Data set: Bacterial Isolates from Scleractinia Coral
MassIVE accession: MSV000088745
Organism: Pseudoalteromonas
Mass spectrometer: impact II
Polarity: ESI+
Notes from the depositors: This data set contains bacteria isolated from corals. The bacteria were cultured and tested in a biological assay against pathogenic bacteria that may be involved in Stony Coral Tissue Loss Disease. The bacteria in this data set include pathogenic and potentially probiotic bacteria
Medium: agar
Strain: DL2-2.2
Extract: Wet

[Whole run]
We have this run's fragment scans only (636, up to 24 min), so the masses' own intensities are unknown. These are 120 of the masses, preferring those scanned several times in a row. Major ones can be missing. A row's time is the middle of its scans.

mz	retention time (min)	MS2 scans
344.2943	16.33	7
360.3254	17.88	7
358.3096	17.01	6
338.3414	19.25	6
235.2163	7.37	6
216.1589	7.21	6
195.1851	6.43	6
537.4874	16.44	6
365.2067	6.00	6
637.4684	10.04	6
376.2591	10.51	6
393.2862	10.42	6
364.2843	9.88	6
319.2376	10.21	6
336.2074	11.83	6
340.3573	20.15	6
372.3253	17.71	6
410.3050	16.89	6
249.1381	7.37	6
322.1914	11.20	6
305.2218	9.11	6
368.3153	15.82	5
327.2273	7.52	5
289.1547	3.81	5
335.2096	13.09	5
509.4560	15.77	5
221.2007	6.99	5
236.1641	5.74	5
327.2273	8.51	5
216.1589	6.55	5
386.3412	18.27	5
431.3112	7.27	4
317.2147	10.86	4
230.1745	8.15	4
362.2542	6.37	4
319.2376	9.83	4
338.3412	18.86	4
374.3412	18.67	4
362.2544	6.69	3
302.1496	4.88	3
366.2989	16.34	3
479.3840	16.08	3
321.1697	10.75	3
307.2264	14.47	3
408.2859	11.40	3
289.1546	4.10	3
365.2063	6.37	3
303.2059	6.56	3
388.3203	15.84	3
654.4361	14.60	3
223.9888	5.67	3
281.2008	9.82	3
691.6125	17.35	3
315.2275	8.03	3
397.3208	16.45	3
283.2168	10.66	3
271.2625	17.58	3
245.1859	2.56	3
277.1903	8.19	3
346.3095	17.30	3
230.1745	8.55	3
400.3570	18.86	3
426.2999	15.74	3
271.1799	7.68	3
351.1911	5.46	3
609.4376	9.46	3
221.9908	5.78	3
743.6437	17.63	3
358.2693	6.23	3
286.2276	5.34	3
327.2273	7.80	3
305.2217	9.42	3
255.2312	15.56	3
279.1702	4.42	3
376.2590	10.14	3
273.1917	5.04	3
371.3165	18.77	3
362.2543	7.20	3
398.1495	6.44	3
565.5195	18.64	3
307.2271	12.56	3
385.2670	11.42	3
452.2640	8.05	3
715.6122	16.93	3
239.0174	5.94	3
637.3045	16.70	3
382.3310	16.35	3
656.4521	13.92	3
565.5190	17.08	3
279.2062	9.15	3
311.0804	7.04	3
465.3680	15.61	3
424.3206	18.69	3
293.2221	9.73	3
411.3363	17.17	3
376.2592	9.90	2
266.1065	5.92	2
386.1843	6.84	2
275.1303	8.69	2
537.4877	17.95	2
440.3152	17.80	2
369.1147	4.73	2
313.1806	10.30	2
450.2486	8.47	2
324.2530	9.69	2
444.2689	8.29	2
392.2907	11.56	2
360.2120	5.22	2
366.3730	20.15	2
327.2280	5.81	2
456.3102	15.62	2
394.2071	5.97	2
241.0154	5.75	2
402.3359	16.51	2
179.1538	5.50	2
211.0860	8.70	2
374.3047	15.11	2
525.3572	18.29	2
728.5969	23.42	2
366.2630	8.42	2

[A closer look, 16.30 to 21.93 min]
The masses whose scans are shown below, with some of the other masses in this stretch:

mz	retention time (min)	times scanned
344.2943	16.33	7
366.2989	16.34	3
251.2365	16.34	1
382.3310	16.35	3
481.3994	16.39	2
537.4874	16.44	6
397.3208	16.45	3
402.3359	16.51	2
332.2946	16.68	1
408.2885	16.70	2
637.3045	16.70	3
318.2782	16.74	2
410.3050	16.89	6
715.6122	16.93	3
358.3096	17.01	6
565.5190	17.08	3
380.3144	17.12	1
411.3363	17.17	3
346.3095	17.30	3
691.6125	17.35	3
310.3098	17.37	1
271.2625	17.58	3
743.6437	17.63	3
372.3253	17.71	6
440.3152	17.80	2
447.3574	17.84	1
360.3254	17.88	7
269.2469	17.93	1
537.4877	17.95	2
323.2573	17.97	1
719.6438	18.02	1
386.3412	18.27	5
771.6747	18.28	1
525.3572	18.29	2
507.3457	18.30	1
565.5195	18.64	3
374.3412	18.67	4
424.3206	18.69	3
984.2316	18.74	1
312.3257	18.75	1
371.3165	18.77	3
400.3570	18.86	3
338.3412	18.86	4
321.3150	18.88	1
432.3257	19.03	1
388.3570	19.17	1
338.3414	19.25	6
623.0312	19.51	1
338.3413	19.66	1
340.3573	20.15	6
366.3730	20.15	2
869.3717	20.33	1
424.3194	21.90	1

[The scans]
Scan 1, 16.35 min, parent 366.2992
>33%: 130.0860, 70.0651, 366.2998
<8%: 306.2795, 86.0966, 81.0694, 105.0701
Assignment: C22H40NO3+; most likely C22H39NO3 as [M+H]+. No structure assigned.
Fragment ions: 70.0651 C4H8N+; 130.0860 C6H12NO2+; 306.2795 C20H36NO+ (loss of C2H4O2); 366.2998 C22H40NO3+ (precursor)
Candidates for C22H39NO3 [M+H]+, with the chance of each: CCCCCCC=CCCCCCCCC(=O)N1CCCC1C(=O)OC (in silico) (0.15); not listed (0.85)

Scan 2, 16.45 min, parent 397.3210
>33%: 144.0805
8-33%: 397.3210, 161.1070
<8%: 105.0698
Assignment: C26H41N2O+; most likely C26H40N2O as [M+H]+. No structure assigned. Likely class: Indoles and derivatives.
Fragment ions: 144.0805 C10H10N+; 161.1070 C10H13N2+; 397.3210 C26H41N2O+ (precursor)

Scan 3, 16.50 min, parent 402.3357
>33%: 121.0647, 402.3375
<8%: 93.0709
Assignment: The ion is C26H44NO2+.
Fragment ions: 121.0647 C8H9O+; 402.3375 C26H44NO2+ (precursor)

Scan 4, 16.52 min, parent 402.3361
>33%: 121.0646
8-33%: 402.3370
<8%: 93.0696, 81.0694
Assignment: The ion is C26H44NO2+.
Fragment ions: 93.0696 C7H9+; 121.0646 C8H9O+; 402.3370 C26H44NO2+ (precursor)

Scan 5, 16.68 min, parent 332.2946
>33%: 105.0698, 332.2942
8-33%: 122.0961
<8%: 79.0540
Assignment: C22H38NO+; most likely C22H37NO as [M+H]+. No structure assigned.
Fragment ions: 105.0698 C8H9+; 122.0961 C8H12N+; 332.2942 C22H38NO+ (precursor)
Candidates for C22H37NO [M+H]+, with the chance of each: phenylethylamide 331, CCCCCCCCCCCCCC(=O)NCCc1ccccc1 (0.10); N-[(4-methylphenyl)methyl]tetradecanamide, CCCCCCCCCCCCCC(=O)NCc1ccc(C)cc1 (0.08); not listed (0.82)

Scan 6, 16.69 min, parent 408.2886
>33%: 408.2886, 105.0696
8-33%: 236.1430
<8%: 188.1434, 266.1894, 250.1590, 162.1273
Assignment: C27H38NO2+; most likely C27H37NO2 as [M+H]+. No structure assigned.
Fragment ions: 105.0696 C8H9+; 162.1273 C11H16N+; 188.1434 C13H18N+; 236.1430 C17H18N+; 250.1590 C18H20N+; 266.1894 C19H24N+; 408.2886 C27H38NO2+ (precursor)

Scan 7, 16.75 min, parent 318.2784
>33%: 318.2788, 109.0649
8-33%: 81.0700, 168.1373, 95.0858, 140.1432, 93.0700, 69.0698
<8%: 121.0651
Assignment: The ion is C21H36NO+.
Fragment ions: 69.0698 C5H9+; 81.0700 C6H9+; 93.0700 C7H9+; 95.0858 C7H11+; 109.0649 C7H9O+; 121.0651 C8H9O+; 140.1432 C9H18N+; 168.1373 C10H18NO+; 318.2788 C21H36NO+ (precursor)

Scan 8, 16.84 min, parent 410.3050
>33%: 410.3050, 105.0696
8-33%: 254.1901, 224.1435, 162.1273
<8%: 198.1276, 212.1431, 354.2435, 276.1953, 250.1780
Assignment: The ion is C27H40NO2+.
Fragment ions: 105.0696 C8H9+; 162.1273 C11H16N+; 198.1276 C14H16N+; 212.1431 C15H18N+; 224.1435 C16H18N+; 254.1901 C18H24N+; 276.1953 C17H26NO2+; 354.2435 C23H32NO2+ (loss of C4H8); 410.3050 C27H40NO2+ (precursor)

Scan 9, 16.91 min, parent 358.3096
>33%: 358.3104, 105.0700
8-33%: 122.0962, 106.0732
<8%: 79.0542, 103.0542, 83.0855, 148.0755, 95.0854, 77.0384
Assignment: The ion is C24H40NO+. May be an in-source fragment.
Fragment ions: 79.0542 C6H7+; 103.0542 C8H7+; 105.0700 C8H9+; 122.0962 C8H12N+; 358.3104 C24H40NO+ (precursor)

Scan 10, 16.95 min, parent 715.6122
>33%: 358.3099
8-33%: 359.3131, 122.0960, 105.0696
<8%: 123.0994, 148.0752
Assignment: The ion is C48H79N2O2+.
Fragment ions: 105.0696 C8H9+; 122.0960 C8H12N+; 358.3099 C24H40NO+

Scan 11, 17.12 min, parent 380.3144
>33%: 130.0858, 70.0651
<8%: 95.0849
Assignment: C23H42NO3+; most likely C23H41NO3 as [M+H]+. No structure assigned.
Fragment ions: 70.0651 C4H8N+; 130.0858 C6H12NO2+

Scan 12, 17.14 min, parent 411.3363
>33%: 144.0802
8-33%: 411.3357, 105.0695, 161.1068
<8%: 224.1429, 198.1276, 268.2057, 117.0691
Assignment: C27H43N2O+; most likely C27H42N2O as [M+H]+. No structure assigned. Likely class: Indoles and derivatives.
Fragment ions: 105.0695 C8H9+; 144.0802 C10H10N+; 161.1068 C10H13N2+; 411.3357 C27H43N2O+ (precursor)

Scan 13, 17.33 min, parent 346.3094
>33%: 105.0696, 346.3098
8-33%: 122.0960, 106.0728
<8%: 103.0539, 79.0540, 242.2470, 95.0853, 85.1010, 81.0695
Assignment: The ion is C23H40NO+. Likely class: Fatty Acyls.
Fragment ions: 79.0540 C6H7+; 103.0539 C8H7+; 105.0696 C8H9+; 122.0960 C8H12N+; 346.3098 C23H40NO+ (precursor)

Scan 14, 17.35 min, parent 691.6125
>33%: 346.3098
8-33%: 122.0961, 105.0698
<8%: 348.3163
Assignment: C46H79N2O2+; most likely C23H39NO as [2M+H]+. No structure assigned. Likely class: Fatty Acyls. This ion alone may not settle the call.
Fragment ions: 105.0698 C8H9+; 122.0961 C8H12N+; 346.3098 C23H40NO+

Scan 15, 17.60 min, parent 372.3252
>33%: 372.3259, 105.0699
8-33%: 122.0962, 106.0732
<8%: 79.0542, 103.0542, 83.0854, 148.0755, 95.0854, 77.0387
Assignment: The ion is C25H42NO+. Likely class: Benzene and substituted derivatives. May be an in-source fragment.
Fragment ions: 79.0542 C6H7+; 103.0542 C8H7+; 105.0699 C8H9+; 122.0962 C8H12N+; 372.3259 C25H42NO+ (precursor)

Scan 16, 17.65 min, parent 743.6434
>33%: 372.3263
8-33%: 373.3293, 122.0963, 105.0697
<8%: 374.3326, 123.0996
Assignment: The ion is C50H83N2O2+.
Fragment ions: 105.0697 C8H9+; 122.0963 C8H12N+; 372.3263 C25H42NO+

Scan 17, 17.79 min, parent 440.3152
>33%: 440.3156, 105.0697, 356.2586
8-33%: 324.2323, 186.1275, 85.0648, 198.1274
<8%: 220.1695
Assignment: The ion is C28H42NO3+.
Fragment ions: 85.0648 C5H9O+; 105.0697 C8H9+; 186.1275 C13H16N+; 198.1274 C14H16N+; 220.1695 C14H22NO+; 324.2323 C22H30NO+; 356.2586 C23H34NO2+ (loss of C5H8O); 440.3156 C28H42NO3+ (precursor)

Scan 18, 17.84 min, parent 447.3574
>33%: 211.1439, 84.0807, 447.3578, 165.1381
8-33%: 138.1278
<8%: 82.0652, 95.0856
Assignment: Tentative composition C27H47N2O3+.
Fragment ions: 82.0652 C5H8N+; 84.0807 C5H10N+; 138.1278 C9H16N+; 165.1381 C10H17N2+; 211.1439 C11H19N2O2+; 447.3578 C27H47N2O3+ (precursor)

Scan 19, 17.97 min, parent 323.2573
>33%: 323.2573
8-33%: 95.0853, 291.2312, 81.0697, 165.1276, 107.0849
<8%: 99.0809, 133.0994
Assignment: C20H35O3+; most likely C20H34O3 as [M+H]+. No structure assigned.
Fragment ions: 81.0697 C6H9+; 95.0853 C7H11+; 99.0809 C6H11O+; 107.0849 C8H11+; 165.1276 C11H17O+; 291.2312 C19H31O2+ (loss of CH4O); 323.2573 C20H35O3+ (precursor)

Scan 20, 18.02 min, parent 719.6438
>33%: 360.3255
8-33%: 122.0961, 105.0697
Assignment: [2M+H]+ of C24H41NO; a weak lead is C16 0 N-Acyl 2-phenylethylamine, CCCCCCCCCCCCCCCC(=O)NCCc1ccccc1 or something close to it. This ion alone may not settle the call.
Fragment ions: 105.0697 C8H9+; 122.0961 C8H12N+; 360.3255 C24H42NO+

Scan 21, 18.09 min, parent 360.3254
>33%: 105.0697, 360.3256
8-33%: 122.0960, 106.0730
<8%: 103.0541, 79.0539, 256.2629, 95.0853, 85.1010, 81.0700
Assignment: [M+H]+ of C16 0 N-Acyl 2-phenylethylamine (C24H41NO); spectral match. CCCCCCCCCCCCCCCC(=O)NCCc1ccccc1 Branching and double-bond position are not determined by this spectrum. Belongs to Lipids and lipid-like molecules / Fatty Acyls.
Fragment ions: 95.0853 C7H11+; 103.0541 C8H7+; 105.0697 C8H9+; 122.0960 C8H12N+; 256.2629 C16H34NO+; 360.3256 C24H42NO+ (precursor)

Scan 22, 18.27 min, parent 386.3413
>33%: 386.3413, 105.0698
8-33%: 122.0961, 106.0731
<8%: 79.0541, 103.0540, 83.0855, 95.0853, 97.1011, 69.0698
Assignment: The ion is C26H44NO+.
Fragment ions: 105.0698 C8H9+; 122.0961 C8H12N+; 386.3413 C26H44NO+ (precursor)

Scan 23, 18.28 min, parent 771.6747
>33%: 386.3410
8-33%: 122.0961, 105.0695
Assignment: The ion is C52H87N2O2+.
Fragment ions: 105.0695 C8H9+; 122.0961 C8H12N+; 386.3410 C26H44NO+

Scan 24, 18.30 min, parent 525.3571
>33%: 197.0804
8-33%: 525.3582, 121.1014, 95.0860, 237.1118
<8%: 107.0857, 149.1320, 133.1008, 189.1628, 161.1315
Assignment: Tentative composition C33H49O5+. This ion alone may not settle the call.
Fragment ions: 95.0860 C7H11+; 107.0857 C8H11+; 121.1014 C9H13+; 133.1008 C10H13+; 149.1320 C11H17+; 161.1315 C12H17+; 189.1628 C14H21+; 197.0804 C10H13O4+; 237.1118 C13H17O4+; 525.3582 C33H49O5+ (precursor)

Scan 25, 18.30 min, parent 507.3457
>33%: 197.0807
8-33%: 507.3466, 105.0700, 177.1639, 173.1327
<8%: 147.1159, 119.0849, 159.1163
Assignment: The ion is best explained as C33H47O4+.
Fragment ions: 105.0700 C8H9+; 119.0849 C9H11+; 147.1159 C11H15+; 159.1163 C12H15+; 173.1327 C13H17+; 177.1639 C13H21+; 197.0807 C10H13O4+; 507.3466 C33H47O4+ (precursor)

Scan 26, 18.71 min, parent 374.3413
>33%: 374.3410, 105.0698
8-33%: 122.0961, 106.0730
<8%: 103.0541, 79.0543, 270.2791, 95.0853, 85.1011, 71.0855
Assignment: C25H44NO+; most likely C25H43NO as [M+H]+. No structure assigned.
Fragment ions: 103.0541 C8H7+; 105.0698 C8H9+; 122.0961 C8H12N+; 374.3410 C25H44NO+ (precursor)

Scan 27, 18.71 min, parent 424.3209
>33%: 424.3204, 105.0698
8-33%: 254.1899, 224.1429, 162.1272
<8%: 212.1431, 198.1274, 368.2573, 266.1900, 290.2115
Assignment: The ion is C28H42NO2+.
Fragment ions: 105.0698 C8H9+; 162.1272 C11H16N+; 198.1274 C14H16N+; 212.1431 C15H18N+; 224.1429 C16H18N+; 254.1899 C18H24N+; 266.1900 C19H24N+; 290.2115 C18H28NO2+; 368.2573 C24H34NO2+ (loss of C4H8); 424.3204 C28H42NO2+ (precursor)

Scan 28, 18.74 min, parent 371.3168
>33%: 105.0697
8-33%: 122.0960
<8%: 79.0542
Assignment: [M+H]+ of C22H42O4; best candidate, uncertain: Di(2-ethylhexyl) adipate, CCCCC(CC)COC(=O)CCCCC(=O)OCC(CC)CCCC. A better scan would help confirm this.
Fragment ions: 105.0697 C8H9+
Candidates for C22H42O4 [M+H]+, with the chance of each: Di(2-ethylhexyl) adipate, CCCCC(CC)COC(=O)CCCCC(=O)OCC(CC)CCCC (0.67); not listed (0.33)

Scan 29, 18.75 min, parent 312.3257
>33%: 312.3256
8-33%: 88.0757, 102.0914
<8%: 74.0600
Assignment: C20H42NO+; most likely C20H41NO as [M+H]+. No structure assigned.
Fragment ions: 74.0600 C3H8NO+; 88.0757 C4H10NO+; 102.0914 C5H12NO+; 312.3256 C20H42NO+ (precursor)
Candidates for C20H41NO [M+H]+, with the chance of each: Icosanamide, CCCCCCCCCCCCCCCCCCCC(N)=O (0.46); not listed (0.54)

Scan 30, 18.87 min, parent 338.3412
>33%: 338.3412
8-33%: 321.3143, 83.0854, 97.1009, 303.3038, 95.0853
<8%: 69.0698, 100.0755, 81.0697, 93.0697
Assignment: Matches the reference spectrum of FA 22:1 amide: C22H43NO, ion [M+H]+. (fatty acid amide).
Fragment ions: 69.0698 C5H9+; 81.0697 C6H9+; 83.0854 C6H11+; 93.0697 C7H9+; 95.0853 C7H11+; 97.1009 C7H13+; 100.0755 C5H10NO+; 303.3038 C22H39+ (loss of H2O + NH3); 321.3143 C22H41O+ (loss of NH3); 338.3412 C22H44NO+ (precursor)

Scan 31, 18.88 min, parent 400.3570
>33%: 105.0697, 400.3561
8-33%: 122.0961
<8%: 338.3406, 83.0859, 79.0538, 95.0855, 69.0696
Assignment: C27H46NO+; most likely C27H45NO as [M+H]+. No structure assigned.
Fragment ions: 105.0697 C8H9+; 122.0961 C8H12N+; 400.3561 C27H46NO+ (precursor)

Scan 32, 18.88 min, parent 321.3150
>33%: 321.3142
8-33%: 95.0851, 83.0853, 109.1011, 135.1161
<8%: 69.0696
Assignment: Comes out with scan 30, and together they fit one molecule, C22H43NO, as [M+H]+ there and [M+H-NH3]+ here. The ion is then C22H41O+.
Fragment ions: 69.0696 C5H9+; 83.0853 C6H11+; 95.0851 C7H11+; 109.1011 C8H13+; 135.1161 C10H15+; 321.3142 C22H41O+ (precursor)

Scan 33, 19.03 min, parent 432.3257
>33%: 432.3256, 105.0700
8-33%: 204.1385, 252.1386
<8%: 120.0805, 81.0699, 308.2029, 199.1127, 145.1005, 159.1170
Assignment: Tentative composition C30H42NO+.
Fragment ions: 81.0699 C6H9+; 105.0700 C8H9+; 120.0805 C8H10N+; 145.1005 C11H13+; 159.1170 C12H15+; 204.1385 C13H18NO+; 252.1386 C17H18NO+; 432.3256 C30H42NO+ (precursor)

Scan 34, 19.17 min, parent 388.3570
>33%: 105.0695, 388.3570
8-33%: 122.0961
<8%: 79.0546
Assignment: C26H46NO+; most likely C26H45NO as [M+H]+. No structure assigned.
Fragment ions: 105.0695 C8H9+; 122.0961 C8H12N+; 388.3570 C26H46NO+ (precursor)
Candidates for C26H45NO [M+H]+, with the chance of each: N-(1-phenylethyl)octadecanamide, CCCCCCCCCCCCCCCCCC(=O)NC(C)c1ccccc1 (0.12); not listed (0.88)

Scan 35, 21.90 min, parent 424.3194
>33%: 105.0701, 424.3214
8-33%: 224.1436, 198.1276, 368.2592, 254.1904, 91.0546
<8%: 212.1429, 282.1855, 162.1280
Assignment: The ion is C28H42NO2+.
Fragment ions: 91.0546 C7H7+; 105.0701 C8H9+; 162.1280 C11H16N+; 198.1276 C14H16N+; 212.1429 C15H18N+; 224.1436 C16H18N+; 254.1904 C18H24N+; 282.1855 C19H24NO+; 368.2592 C24H34NO2+ (loss of C4H8); 424.3214 C28H42NO2+ (precursor)

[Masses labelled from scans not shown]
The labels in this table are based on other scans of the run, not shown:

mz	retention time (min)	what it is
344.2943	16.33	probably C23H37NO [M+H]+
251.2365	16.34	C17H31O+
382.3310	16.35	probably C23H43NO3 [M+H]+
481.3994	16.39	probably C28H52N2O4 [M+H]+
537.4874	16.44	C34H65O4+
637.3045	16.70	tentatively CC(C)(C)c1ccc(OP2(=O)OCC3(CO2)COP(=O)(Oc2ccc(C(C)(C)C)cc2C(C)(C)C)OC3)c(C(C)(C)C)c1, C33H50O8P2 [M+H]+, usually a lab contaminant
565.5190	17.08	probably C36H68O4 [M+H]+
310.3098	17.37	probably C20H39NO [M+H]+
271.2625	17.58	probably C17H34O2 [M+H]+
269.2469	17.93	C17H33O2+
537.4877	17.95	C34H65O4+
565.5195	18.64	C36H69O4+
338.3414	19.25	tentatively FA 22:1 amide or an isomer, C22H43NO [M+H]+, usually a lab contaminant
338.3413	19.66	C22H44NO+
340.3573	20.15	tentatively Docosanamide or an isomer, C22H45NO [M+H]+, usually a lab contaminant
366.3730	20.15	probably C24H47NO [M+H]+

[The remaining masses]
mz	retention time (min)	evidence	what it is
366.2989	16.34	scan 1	probably C22H39NO3 [M+H]+
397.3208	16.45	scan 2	probably C26H40N2O [M+H]+
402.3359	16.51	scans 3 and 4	C26H44NO2+
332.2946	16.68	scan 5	probably C22H37NO [M+H]+
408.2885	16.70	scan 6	probably C27H37NO2 [M+H]+
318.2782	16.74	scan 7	C21H36NO+
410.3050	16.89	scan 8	C27H40NO2+
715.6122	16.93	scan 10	C48H79N2O2+
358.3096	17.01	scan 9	C24H40NO+
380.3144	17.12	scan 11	probably C23H41NO3 [M+H]+
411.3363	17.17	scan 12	probably C27H42N2O [M+H]+
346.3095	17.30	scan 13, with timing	probably [M+H]+ of the molecule that gives 691.6125 (C23H39NO)
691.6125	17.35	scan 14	probably C23H39NO [2M+H]+
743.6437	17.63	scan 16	C50H83N2O2+
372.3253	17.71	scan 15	C25H42NO+
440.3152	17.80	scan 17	C28H42NO3+
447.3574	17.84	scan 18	tentatively C27H47N2O3+
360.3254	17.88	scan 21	putatively C16 0 N-Acyl 2-phenylethylamine or an isomer, C24H41NO [M+H]+
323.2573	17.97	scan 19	probably C20H34O3 [M+H]+
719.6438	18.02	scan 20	tentatively C16 0 N-Acyl 2-phenylethylamine or an isomer, C24H41NO [2M+H]+
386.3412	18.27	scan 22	C26H44NO+
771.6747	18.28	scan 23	C52H87N2O2+
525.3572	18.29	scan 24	tentatively C33H49O5+
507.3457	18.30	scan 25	C33H47O4+
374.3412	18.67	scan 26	probably C25H43NO [M+H]+
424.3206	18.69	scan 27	C28H42NO2+
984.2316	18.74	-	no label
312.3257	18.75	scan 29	probably C20H41NO [M+H]+
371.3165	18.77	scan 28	tentatively Di(2-ethylhexyl) adipate, C22H42O4 [M+H]+, usually a lab contaminant
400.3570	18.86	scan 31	probably C27H45NO [M+H]+
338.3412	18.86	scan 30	putatively FA 22:1 amide, C22H43NO [M+H]+, usually a lab contaminant
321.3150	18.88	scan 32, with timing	probably [M+H-NH3]+ of the molecule that gives 338.3412 (putatively FA 22:1 amide), usually a lab contaminant
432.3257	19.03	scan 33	tentatively C30H42NO+
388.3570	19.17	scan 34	probably C26H45NO [M+H]+
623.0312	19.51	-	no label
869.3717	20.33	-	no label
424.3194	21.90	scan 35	C28H42NO2+

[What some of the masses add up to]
- At 17.35 min, 2 masses probably come from one molecule, C23H39NO: 691.6125 [2M+H]+ and 346.3095 [M+H]+.
- At 18.86 min, 2 masses probably come from one molecule, putatively FA 22:1 amide (C22H43NO), usually a lab contaminant: 338.3412 [M+H]+ and 321.3150 [M+H-NH3]+.